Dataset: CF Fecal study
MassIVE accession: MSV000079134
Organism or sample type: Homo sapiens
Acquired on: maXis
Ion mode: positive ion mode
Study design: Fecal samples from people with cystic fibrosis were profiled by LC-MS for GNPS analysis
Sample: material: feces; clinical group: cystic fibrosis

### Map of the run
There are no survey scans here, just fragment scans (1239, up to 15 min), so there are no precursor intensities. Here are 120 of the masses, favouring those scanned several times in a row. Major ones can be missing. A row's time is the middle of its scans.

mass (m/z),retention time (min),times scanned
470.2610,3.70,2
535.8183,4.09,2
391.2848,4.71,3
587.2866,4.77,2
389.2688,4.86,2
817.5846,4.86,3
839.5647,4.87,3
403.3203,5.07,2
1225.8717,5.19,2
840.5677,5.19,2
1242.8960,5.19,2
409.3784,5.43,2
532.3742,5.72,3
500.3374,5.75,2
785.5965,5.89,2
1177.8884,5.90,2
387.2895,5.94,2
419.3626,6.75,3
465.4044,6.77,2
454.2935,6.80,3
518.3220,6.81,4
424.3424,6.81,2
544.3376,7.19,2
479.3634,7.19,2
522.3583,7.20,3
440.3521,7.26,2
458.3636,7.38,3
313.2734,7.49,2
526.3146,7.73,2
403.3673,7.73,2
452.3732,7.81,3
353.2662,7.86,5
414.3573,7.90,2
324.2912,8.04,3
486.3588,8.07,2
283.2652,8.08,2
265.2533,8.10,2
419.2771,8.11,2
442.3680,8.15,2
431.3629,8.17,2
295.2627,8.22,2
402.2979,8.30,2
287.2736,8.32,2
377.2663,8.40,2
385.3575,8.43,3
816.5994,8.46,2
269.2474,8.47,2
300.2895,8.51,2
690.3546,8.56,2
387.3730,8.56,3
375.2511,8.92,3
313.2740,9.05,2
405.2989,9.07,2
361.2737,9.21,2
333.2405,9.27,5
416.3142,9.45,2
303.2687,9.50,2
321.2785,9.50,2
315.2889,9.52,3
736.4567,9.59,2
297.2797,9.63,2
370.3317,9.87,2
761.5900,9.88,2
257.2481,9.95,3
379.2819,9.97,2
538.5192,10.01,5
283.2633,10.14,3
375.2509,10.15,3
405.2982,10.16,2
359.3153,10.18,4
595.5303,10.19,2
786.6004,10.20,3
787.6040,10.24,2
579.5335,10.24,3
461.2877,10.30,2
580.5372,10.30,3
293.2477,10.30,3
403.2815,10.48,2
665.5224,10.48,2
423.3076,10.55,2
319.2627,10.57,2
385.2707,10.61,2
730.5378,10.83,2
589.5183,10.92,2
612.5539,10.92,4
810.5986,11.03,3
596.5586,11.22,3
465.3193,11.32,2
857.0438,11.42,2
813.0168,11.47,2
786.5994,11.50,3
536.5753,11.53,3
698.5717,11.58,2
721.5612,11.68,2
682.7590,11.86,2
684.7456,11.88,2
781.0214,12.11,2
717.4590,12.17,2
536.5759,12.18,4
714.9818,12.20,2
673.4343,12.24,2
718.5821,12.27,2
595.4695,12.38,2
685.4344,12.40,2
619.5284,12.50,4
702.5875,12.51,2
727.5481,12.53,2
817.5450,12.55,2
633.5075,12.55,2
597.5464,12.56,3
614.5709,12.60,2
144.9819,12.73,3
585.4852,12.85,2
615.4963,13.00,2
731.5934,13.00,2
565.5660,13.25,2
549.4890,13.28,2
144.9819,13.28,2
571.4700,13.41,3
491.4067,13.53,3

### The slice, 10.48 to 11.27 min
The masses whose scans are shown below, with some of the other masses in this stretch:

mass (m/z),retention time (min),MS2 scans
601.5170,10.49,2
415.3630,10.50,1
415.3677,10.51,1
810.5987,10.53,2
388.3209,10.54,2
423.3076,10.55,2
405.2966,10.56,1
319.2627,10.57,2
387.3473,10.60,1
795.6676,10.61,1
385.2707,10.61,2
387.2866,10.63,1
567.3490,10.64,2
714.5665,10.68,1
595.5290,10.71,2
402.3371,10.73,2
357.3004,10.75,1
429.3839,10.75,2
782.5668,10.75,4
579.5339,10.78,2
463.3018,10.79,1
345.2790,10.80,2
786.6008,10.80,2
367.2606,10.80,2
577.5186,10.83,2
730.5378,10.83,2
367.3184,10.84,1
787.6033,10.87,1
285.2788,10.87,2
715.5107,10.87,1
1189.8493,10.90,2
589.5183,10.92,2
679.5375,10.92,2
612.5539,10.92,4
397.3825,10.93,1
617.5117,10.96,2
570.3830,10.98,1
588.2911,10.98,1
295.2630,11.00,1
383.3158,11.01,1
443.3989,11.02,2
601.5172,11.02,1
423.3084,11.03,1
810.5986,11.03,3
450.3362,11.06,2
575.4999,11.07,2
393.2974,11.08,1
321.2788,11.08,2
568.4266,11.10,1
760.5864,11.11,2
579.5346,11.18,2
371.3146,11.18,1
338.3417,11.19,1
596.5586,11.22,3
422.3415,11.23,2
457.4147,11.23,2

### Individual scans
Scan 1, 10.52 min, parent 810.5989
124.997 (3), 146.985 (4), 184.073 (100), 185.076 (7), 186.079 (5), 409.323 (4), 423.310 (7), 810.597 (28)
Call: Ion C46H85NO8P+, likely [M+H]+ of C46H84NO8P; structure open. Likely class: Glycerophospholipids.
Fragment ions:
m/z 184.073 C5H15NO4P+
m/z 423.310 C25H43O5+
m/z 810.597 C46H85NO8P+ precursor

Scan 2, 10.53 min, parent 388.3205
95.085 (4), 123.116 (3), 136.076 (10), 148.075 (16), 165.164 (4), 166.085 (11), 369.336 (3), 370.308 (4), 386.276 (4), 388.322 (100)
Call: Ion formula probably C25H42NO2+.
Fragment ions:
m/z 95.085 C7H11+
m/z 136.076 C8H10NO+
m/z 148.075 C9H10NO+
m/z 165.164 C12H21+
m/z 166.085 C9H12NO2+
m/z 370.308 C25H40NO+ loss of H2O
m/z 388.322 C25H42NO2+ precursor

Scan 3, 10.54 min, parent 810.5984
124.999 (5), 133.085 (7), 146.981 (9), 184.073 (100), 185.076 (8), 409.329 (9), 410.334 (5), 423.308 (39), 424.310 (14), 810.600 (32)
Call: [M+H]+ of PC 38:4, C46H84NO8P.
Fragment ions:
m/z 124.999 C2H6O4P+
m/z 184.073 C5H15NO4P+
m/z 409.329 C25H45O4+
m/z 423.308 C25H43O5+
m/z 810.600 C46H85NO8P+ precursor

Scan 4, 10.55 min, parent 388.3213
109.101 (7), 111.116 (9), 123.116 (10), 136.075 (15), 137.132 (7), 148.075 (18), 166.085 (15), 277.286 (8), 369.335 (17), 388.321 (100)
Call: Ion formula probably C25H42NO2+.
Fragment ions:
m/z 109.101 C8H13+
m/z 111.116 C8H15+
m/z 123.116 C9H15+
m/z 136.075 C8H10NO+
m/z 137.132 C10H17+
m/z 148.075 C9H10NO+
m/z 388.321 C25H42NO2+ precursor
Structure candidates for C25H41NO2 [M+H]+, most likely first:
CC(=O)ON=C(C)CCC=C(C)CCC1C(C)=CCC2C(C)(C)CCCC12C 0.10
other 0.90

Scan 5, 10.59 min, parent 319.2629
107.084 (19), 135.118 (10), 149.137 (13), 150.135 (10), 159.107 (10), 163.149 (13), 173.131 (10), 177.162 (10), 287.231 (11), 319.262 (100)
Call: Ion formula probably C21H35O2+.

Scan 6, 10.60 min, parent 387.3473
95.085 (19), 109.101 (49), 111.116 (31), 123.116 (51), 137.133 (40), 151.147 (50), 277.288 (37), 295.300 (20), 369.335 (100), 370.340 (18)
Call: The ion is C23H47O4+.
Fragment ions:
m/z 95.085 C7H11+
m/z 109.101 C8H13+
m/z 111.116 C8H15+
m/z 123.116 C9H15+
m/z 137.133 C10H17+
m/z 151.147 C11H19+
m/z 277.288 C20H37+
m/z 295.300 C20H39O+ loss of C3H8O3
m/z 369.335 C23H45O3+ loss of H2O

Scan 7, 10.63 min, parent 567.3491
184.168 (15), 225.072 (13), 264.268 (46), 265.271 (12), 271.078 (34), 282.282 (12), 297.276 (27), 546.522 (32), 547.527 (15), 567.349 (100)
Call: No confident match or formula.

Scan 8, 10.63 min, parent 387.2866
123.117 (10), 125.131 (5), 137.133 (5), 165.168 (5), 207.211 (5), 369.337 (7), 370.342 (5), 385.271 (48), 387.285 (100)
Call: Ion formula probably C23H40NaO3+.

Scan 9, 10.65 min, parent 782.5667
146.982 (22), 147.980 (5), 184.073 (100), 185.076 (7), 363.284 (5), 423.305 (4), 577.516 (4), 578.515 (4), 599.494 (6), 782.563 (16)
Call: The ion is C42H82NNaO8P+. Likely class: Glycerophospholipids.
Fragment ions:
m/z 146.982 C2H5NaO4P+
m/z 147.980 C3H3NO4P+
m/z 782.563 C42H82NNaO8P+ precursor

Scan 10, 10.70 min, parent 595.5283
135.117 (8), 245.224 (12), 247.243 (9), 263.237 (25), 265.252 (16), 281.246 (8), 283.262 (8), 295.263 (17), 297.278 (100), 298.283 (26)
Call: The ion is C37H71O5+. Likely class: Fatty Acyls.
Fragment ions:
m/z 135.117 C10H15+
m/z 247.243 C18H31+
m/z 263.237 C18H31O+
m/z 265.252 C18H33O+
m/z 281.246 C18H33O2+
m/z 283.262 C18H35O2+
m/z 295.263 C19H35O2+
m/z 297.278 C19H37O2+

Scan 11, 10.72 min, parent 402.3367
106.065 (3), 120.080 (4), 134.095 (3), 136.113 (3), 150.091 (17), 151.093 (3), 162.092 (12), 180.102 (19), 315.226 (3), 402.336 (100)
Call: Ion C26H44NO2+, likely [M+H]+ of C26H43NO2; structure open.
Fragment ions:
m/z 106.065 C7H8N+
m/z 120.080 C8H10N+
m/z 150.091 C9H12NO+
m/z 162.092 C10H12NO+
m/z 180.102 C10H14NO2+
m/z 402.336 C26H44NO2+ precursor

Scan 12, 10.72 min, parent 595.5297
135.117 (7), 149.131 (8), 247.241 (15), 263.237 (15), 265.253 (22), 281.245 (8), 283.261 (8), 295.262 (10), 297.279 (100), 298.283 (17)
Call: The ion is C37H71O5+. Likely class: Fatty Acyls.
Fragment ions:
m/z 135.117 C10H15+
m/z 149.131 C11H17+
m/z 247.241 C18H31+
m/z 263.237 C18H31O+
m/z 265.253 C18H33O+
m/z 283.261 C18H35O2+
m/z 295.262 C19H35O2+
m/z 297.279 C19H37O2+

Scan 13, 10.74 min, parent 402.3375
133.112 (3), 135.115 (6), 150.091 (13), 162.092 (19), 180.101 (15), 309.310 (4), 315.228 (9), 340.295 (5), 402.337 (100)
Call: The ion is C26H44NO2+. A better scan would help confirm this.

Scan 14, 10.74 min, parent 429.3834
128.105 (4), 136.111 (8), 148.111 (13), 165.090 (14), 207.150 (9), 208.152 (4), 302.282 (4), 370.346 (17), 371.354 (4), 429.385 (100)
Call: Ion formula probably C28H49N2O+.
Fragment ions:
m/z 136.111 C9H14N+
m/z 148.111 C10H14N+
m/z 207.150 C12H19N2O+
m/z 302.282 C21H36N+ loss of C7H13NO
m/z 370.346 C26H44N+ loss of C2H5NO
m/z 371.354 C26H45N+•
m/z 429.385 C28H49N2O+ precursor

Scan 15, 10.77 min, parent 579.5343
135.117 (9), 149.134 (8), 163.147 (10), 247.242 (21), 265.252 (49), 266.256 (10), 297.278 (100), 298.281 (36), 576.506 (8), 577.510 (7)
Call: Ion formula probably C37H71O4+.
Fragment ions:
m/z 135.117 C10H15+
m/z 163.147 C12H19+
m/z 247.242 C18H31+
m/z 265.252 C18H33O+
m/z 297.278 C19H37O2+

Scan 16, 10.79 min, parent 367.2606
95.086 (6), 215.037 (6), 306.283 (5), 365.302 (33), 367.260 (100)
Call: The ion is C23H36NaO2+. Another ion of the same compound would help confirm this.

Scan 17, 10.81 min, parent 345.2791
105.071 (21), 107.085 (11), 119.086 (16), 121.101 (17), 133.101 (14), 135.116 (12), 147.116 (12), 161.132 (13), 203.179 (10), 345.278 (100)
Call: Probably FA 22:5 methyl ester, C23H36O2, as [M+H]+.
Fragment ions:
m/z 105.071 C8H9+
m/z 107.085 C8H11+
m/z 119.086 C9H11+
m/z 121.101 C9H13+
m/z 133.101 C10H13+
m/z 135.116 C10H15+
m/z 147.116 C11H15+ loss of C12H22O2
m/z 161.132 C12H17+ loss of C11H20O2
m/z 203.179 C15H23+ loss of C8H14O2
m/z 345.278 C23H37O2+ precursor

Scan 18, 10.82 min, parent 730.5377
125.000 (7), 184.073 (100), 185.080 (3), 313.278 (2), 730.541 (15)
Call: PC 32:2, C40H76NO8P, [M+H]+; phosphatidylcholine by its class-specific fragments.
Fragment ions:
m/z 125.000 C2H6O4P+
m/z 184.073 C5H15NO4P+
m/z 730.541 C40H77NO8P+ precursor

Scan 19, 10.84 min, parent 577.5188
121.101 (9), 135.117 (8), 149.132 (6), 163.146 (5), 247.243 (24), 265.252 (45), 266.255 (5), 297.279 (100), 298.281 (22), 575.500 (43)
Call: The ion is C37H69O4+. Likely class: Fatty Acyls.
Fragment ions:
m/z 121.101 C9H13+
m/z 135.117 C10H15+
m/z 149.132 C11H17+
m/z 247.243 C18H31+
m/z 265.252 C18H33O+
m/z 297.279 C19H37O2+

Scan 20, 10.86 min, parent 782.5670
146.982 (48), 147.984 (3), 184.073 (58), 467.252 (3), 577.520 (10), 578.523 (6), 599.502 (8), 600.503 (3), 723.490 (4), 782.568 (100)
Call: The ion is C42H82NNaO8P+. Likely class: Glycerophospholipids.
Fragment ions:
m/z 146.982 C2H5NaO4P+
m/z 467.252 C23H41NaO6P+
m/z 577.520 C37H69O4+
m/z 723.490 C39H73NaO8P+ loss of C3H9N
m/z 782.568 C42H82NNaO8P+ precursor

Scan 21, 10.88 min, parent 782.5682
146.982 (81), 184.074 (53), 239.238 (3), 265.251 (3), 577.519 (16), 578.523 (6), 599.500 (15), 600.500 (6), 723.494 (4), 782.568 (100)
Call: The ion is C42H82NNaO8P+. Likely class: Glycerophospholipids.
Fragment ions:
m/z 146.982 C2H5NaO4P+
m/z 723.494 C39H73NaO8P+ loss of C3H9N
m/z 782.568 C42H82NNaO8P+ precursor

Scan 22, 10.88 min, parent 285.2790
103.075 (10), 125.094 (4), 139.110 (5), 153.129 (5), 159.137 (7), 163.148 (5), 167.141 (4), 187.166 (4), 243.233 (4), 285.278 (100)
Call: Ion C18H37O2+, likely [M+H]+ of C18H36O2; structure open.

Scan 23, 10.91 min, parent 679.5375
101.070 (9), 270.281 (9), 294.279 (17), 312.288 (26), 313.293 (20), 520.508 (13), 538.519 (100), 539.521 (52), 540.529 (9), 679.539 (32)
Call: Ion C36H76N2O7P+, likely [M+H]+ of C36H75N2O7P; structure open. Likely class: Organic phosphoric acids and derivatives.
Fragment ions:
m/z 101.070 C4H9N2O+
m/z 294.279 C19H36NO+
m/z 312.288 C19H38NO2+
m/z 520.508 C34H66NO2+
m/z 538.519 C34H68NO3+ loss of C2H8NO4P
m/z 679.539 C36H76N2O7P+ precursor

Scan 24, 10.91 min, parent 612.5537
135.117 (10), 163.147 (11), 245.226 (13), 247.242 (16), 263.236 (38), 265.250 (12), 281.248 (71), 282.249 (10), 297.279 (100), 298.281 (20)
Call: Ion C37H74NO5+, likely [M+NH4]+ of C37H70O5; structure open. Likely class: Fatty Acyls.
Fragment ions:
m/z 135.117 C10H15+
m/z 163.147 C12H19+
m/z 245.226 C18H29+
m/z 247.242 C18H31+
m/z 263.236 C18H31O+
m/z 281.248 C18H33O2+
m/z 297.279 C19H37O2+

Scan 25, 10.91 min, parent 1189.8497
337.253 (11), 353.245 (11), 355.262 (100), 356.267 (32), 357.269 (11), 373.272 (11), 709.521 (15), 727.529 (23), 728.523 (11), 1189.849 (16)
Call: Ion formula probably C72H117O13+.
Fragment ions:
m/z 337.253 C24H33O+
m/z 353.245 C24H33O2+
m/z 355.262 C24H35O2+
m/z 373.272 C24H37O3+
m/z 727.529 C48H71O5+
m/z 1189.849 C72H117O13+ precursor
Structure candidates for C72H116O13 [M+H]+, most likely first:
CC(CCC(=O)OC1CCC2(C)C(C1)CC(OC(=O)CCC(C)C1CCC3C4C(O)CC5CC(O)CCC5(C)C4CC(O)C13C)C1C2CC(O)C2(C)C(C(C)CCC(=O)O)CCC12)C1CCC2C3C(O)CC4CC(O)CCC4(C)C3CC(O)C12C 0.28
other 0.72

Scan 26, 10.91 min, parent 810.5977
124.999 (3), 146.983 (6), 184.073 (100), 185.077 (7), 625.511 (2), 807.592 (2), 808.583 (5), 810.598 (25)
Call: Ion C46H85NO8P+, likely [M+H]+ of C46H84NO8P; structure open. Likely class: Glycerophospholipids.
Fragment ions:
m/z 184.073 C5H15NO4P+
m/z 810.598 C46H85NO8P+ precursor

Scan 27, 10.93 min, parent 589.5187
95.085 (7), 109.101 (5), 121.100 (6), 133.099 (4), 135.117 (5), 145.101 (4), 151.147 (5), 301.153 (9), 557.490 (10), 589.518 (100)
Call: Ion formula probably C38H69O4+.
Fragment ions:
m/z 95.085 C7H11+
m/z 109.101 C8H13+
m/z 121.100 C9H13+
m/z 135.117 C10H15+
m/z 145.101 C11H13+
m/z 151.147 C11H19+
m/z 557.490 C37H65O3+ loss of CH4O
m/z 589.518 C38H69O4+ precursor

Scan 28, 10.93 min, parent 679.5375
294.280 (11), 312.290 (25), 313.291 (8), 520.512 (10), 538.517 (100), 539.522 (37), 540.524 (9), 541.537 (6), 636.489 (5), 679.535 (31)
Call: A weak lead: PE-Cer 34:0;O3, C36H75N2O7P, [M+H]+.
Fragment ions:
m/z 294.280 C19H36NO+
m/z 312.290 C19H38NO2+
m/z 538.517 C34H68NO3+ loss of C2H8NO4P
m/z 679.535 C36H76N2O7P+ precursor

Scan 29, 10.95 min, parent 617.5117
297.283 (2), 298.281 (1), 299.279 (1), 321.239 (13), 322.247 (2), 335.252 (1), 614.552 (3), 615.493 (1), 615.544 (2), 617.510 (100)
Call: Elutes with scan 24, and together they fit one molecule, C37H70O5, as [M+NH4]+ there and [M+Na]+ here. So this ion is probably C37H70NaO5+.
Fragment ions:
m/z 321.239 C18H34NaO3+
m/z 617.510 C37H70NaO5+ precursor

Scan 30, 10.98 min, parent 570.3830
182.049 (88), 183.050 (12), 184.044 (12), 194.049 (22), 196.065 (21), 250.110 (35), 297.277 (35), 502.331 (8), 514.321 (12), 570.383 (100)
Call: Precursor loses C4H8 to 514.321.

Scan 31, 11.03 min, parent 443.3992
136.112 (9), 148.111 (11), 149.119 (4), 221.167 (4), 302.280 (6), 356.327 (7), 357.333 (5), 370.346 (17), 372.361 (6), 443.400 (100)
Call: Ion formula probably C29H51N2O+.
Fragment ions:
m/z 136.112 C9H14N+
m/z 149.119 C10H15N+•
m/z 370.346 C26H44N+ loss of C3H7NO
m/z 372.361 C26H46N+ loss of C3H5NO
m/z 443.400 C29H51N2O+ precursor

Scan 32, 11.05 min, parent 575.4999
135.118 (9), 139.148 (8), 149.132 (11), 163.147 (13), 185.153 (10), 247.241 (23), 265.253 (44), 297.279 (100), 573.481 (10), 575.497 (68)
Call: Ion C35H68NaO4+, likely [M+Na]+ of C35H68O4; structure open. Likely class: Fatty Acyls.
Fragment ions:
m/z 139.148 C10H19+
m/z 149.132 C11H17+
m/z 163.147 C12H19+
m/z 185.153 C11H21O2+
m/z 247.241 C18H31+
m/z 265.253 C18H33O+
m/z 297.279 C19H37O2+
m/z 575.497 C35H68NaO4+ precursor
Structure candidates for C35H68O4 [M+Na]+, most likely first:
3-hexadecanoyloxypropyl hexadecanoate, CCCCCCCCCCCCCCCC(=O)OCCCOC(=O)CCCCCCCCCCCCCCC 0.08
2-hexadecanoyloxypropyl hexadecanoate, CCCCCCCCCCCCCCCC(=O)OCC(C)OC(=O)CCCCCCCCCCCCCCC 0.05
methyl 18-hexadecanoyloxyoctadecanoate, CCCCCCCCCCCCCCCC(=O)OCCCCCCCCCCCCCCCCCC(=O)OC 0.05
other 0.82

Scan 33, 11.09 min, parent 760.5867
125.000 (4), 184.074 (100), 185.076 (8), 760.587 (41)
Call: Ion C42H83NO8P+, likely [M+H]+ of C42H82NO8P; structure open. Likely class: Glycerophospholipids.
Fragment ions:
m/z 125.000 C2H6O4P+
m/z 760.587 C42H83NO8P+ precursor

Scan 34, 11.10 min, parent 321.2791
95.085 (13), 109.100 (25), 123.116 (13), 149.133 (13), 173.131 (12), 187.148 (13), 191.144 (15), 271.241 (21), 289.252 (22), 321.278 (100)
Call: Ion C21H37O2+, likely [M+H]+ of C21H36O2; structure open. Likely class: Fatty Acyls.
Fragment ions:
m/z 95.085 C7H11+
m/z 109.100 C8H13+
m/z 123.116 C9H15+ loss of C12H22O2
m/z 149.133 C11H17+ loss of C10H20O2
m/z 173.131 C13H17+
m/z 191.144 C13H19O+ loss of C8H18O
m/z 271.241 C20H31+
m/z 289.252 C20H33O+ loss of CH4O
m/z 321.278 C21H37O2+ precursor

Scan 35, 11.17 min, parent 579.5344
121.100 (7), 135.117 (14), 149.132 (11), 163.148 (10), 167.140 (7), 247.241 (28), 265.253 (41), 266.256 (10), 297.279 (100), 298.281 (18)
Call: Level 3: related to DG 36:2, with -C2H2O (-42.0106 Da). 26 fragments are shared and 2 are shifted. Likely C37H70O4, observed as [M+H]+. The link is tentative.
Fragment ions:
m/z 121.100 C9H13+
m/z 135.117 C10H15+
m/z 149.132 C11H17+
m/z 163.148 C12H19+
m/z 247.241 C18H31+
m/z 265.253 C18H33O+
m/z 297.279 C19H37O2+

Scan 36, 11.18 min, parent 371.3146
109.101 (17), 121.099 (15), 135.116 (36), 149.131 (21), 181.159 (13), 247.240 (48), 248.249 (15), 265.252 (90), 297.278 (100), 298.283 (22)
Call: Ion C22H43O4+, likely [M+H]+ of C22H42O4; structure open. Likely class: Fatty Acyls.
Fragment ions:
m/z 109.101 C8H13+
m/z 135.116 C10H15+
m/z 181.159 C12H21O+ loss of C10H22O3
m/z 265.252 C18H33O+ loss of C4H10O3
m/z 297.278 C19H37O2+ loss of C3H6O2
Structure candidates for C22H42O4 [M+H]+, most likely first:
methyl 12-propanoyloxyoctadecanoate, CCCCCCC(CCCCCCCCCCC(=O)OC)OC(=O)CC 0.10
CCCCCCCCCC(CCCCCCCC(=O)OC)OC(=O)CC (in silico) 0.05
CCCCCCCCC(CCCCCCCCC(=O)OC)OC(=O)CC (in silico) 0.04
other 0.81

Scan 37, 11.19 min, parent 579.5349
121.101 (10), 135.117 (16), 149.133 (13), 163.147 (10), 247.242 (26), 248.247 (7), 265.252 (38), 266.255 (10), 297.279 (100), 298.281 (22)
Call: Ion formula probably C37H71O4+.
Fragment ions:
m/z 121.101 C9H13+
m/z 135.117 C10H15+
m/z 149.133 C11H17+
m/z 163.147 C12H19+
m/z 247.242 C18H31+
m/z 265.252 C18H33O+
m/z 297.279 C19H37O2+

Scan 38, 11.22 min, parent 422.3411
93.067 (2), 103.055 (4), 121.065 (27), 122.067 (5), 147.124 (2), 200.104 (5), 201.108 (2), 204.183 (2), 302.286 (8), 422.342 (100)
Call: Small ions: 147.124 C5H15N4O+, 121.065 C8H9O+, 103.055 C8H7+.

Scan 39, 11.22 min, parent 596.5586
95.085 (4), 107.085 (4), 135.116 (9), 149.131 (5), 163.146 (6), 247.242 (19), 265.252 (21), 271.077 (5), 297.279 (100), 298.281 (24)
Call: Appears at about the same time as scan 35, and the two masses fit one molecule, C37H70O4, as [M+H]+ there and [M+NH4]+ here. So this ion is probably C37H74NO4+.
Fragment ions:
m/z 95.085 C7H11+
m/z 107.085 C8H11+
m/z 135.116 C10H15+
m/z 247.242 C18H31+
m/z 265.252 C18H33O+
m/z 297.279 C19H37O2+

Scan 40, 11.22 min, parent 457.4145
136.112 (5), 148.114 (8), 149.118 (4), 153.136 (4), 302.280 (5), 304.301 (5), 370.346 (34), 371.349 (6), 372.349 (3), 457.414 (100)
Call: Small ions: 136.112 C9H14N+. Ranked ion formulas (unconfirmed): C30H53N2O+, score 0.36.

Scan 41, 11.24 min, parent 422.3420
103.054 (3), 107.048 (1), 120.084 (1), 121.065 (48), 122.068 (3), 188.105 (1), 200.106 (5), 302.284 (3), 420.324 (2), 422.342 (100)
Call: Ranked ion formulas (unconfirmed): C29H44NO+, score 0.86. Under C29H44NO+: peaks explained: 302.284 C21H36N+, 200.106 C13H14NO+, 121.065 C8H9O+, 103.054 C8H7+.

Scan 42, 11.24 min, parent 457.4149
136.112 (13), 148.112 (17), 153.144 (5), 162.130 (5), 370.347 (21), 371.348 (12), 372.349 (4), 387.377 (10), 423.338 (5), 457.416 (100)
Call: Small ions: 148.112 C10H14N+, 136.112 C9H14N+. Ranked ion formulas (unconfirmed): C30H53N2O+, score 0.46.

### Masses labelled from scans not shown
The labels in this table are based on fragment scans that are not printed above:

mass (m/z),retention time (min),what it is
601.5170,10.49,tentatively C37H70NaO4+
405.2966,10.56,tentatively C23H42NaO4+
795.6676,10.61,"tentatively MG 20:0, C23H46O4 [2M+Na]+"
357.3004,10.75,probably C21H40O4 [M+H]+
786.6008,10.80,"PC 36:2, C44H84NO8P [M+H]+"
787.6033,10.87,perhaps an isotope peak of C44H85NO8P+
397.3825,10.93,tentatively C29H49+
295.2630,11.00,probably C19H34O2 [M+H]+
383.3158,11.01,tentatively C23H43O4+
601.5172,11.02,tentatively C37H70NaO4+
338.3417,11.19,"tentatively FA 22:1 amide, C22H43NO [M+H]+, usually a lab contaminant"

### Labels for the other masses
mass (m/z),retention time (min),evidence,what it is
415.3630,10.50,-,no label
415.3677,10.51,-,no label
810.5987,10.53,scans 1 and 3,"PC 38:4, C46H84NO8P [M+H]+"
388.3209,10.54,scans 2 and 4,tentatively C25H42NO2+
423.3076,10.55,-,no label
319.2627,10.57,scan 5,tentatively C21H35O2+
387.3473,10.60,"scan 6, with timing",probably [M+H]+ of the molecule that gives 795.6676 (tentatively MG 20:0)
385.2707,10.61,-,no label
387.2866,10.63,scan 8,tentatively C23H40NaO3+
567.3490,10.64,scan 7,no label
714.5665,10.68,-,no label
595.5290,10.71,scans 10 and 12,C37H71O5+
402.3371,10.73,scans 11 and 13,probably C26H43NO2 [M+H]+
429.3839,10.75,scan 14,tentatively C28H49N2O+
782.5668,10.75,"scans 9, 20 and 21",C42H82NNaO8P+
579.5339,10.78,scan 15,tentatively C37H71O4+
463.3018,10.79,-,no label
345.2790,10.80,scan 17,"likely FA 22:5 methyl ester, C23H36O2 [M+H]+"
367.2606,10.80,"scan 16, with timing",probably [M+Na]+ of the molecule that gives 345.2790 (likely FA 22:5 methyl ester)
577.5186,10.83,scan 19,C37H69O4+
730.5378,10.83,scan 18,"PC 32:2, C40H76NO8P [M+H]+"
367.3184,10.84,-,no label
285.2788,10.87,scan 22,probably C18H36O2 [M+H]+
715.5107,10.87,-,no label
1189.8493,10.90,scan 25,tentatively C72H117O13+
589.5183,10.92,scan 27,tentatively C38H69O4+
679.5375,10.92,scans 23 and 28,"tentatively PE-Cer 34:0;O3, C36H75N2O7P [M+H]+"
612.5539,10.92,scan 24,probably C37H70O5 [M+NH4]+
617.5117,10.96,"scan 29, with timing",probably [M+Na]+ of the molecule that gives 612.5539 (C37H70O5)
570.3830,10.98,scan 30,no label
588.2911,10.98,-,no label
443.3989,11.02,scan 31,tentatively C29H51N2O+
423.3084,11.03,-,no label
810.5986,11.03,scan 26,probably C46H84NO8P [M+H]+
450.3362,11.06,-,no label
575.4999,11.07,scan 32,probably C35H68O4 [M+Na]+
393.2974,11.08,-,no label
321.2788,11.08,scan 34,probably C21H36O2 [M+H]+
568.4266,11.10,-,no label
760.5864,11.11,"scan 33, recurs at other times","probably C42H82NO8P [M+H]+ (perhaps background, or a peak's tail)"
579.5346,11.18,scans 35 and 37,probably C37H70O4 [M+H]+
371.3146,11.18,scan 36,probably C22H42O4 [M+H]+
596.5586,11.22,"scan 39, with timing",probably [M+NH4]+ of the molecule that gives 579.5346 (C37H70O4)
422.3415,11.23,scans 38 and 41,no label
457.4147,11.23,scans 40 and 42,no label

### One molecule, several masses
- At 10.61 min, 2 masses probably come from one molecule, tentatively MG 20:0 (C23H46O4): 795.6676 [2M+Na]+ and 387.3473 [M+H]+.
- At 10.80 min, 2 masses probably come from one molecule, likely FA 22:5 methyl ester (C23H36O2): 345.2790 [M+H]+ and 367.2606 [M+Na]+.
- At 10.92 min, 2 masses probably come from one molecule, C37H70O5: 612.5539 [M+NH4]+ and 617.5117 [M+Na]+.
- At 11.18 min, 2 masses probably come from one molecule, C37H70O4: 579.5346 [M+H]+ and 596.5586 [M+NH4]+.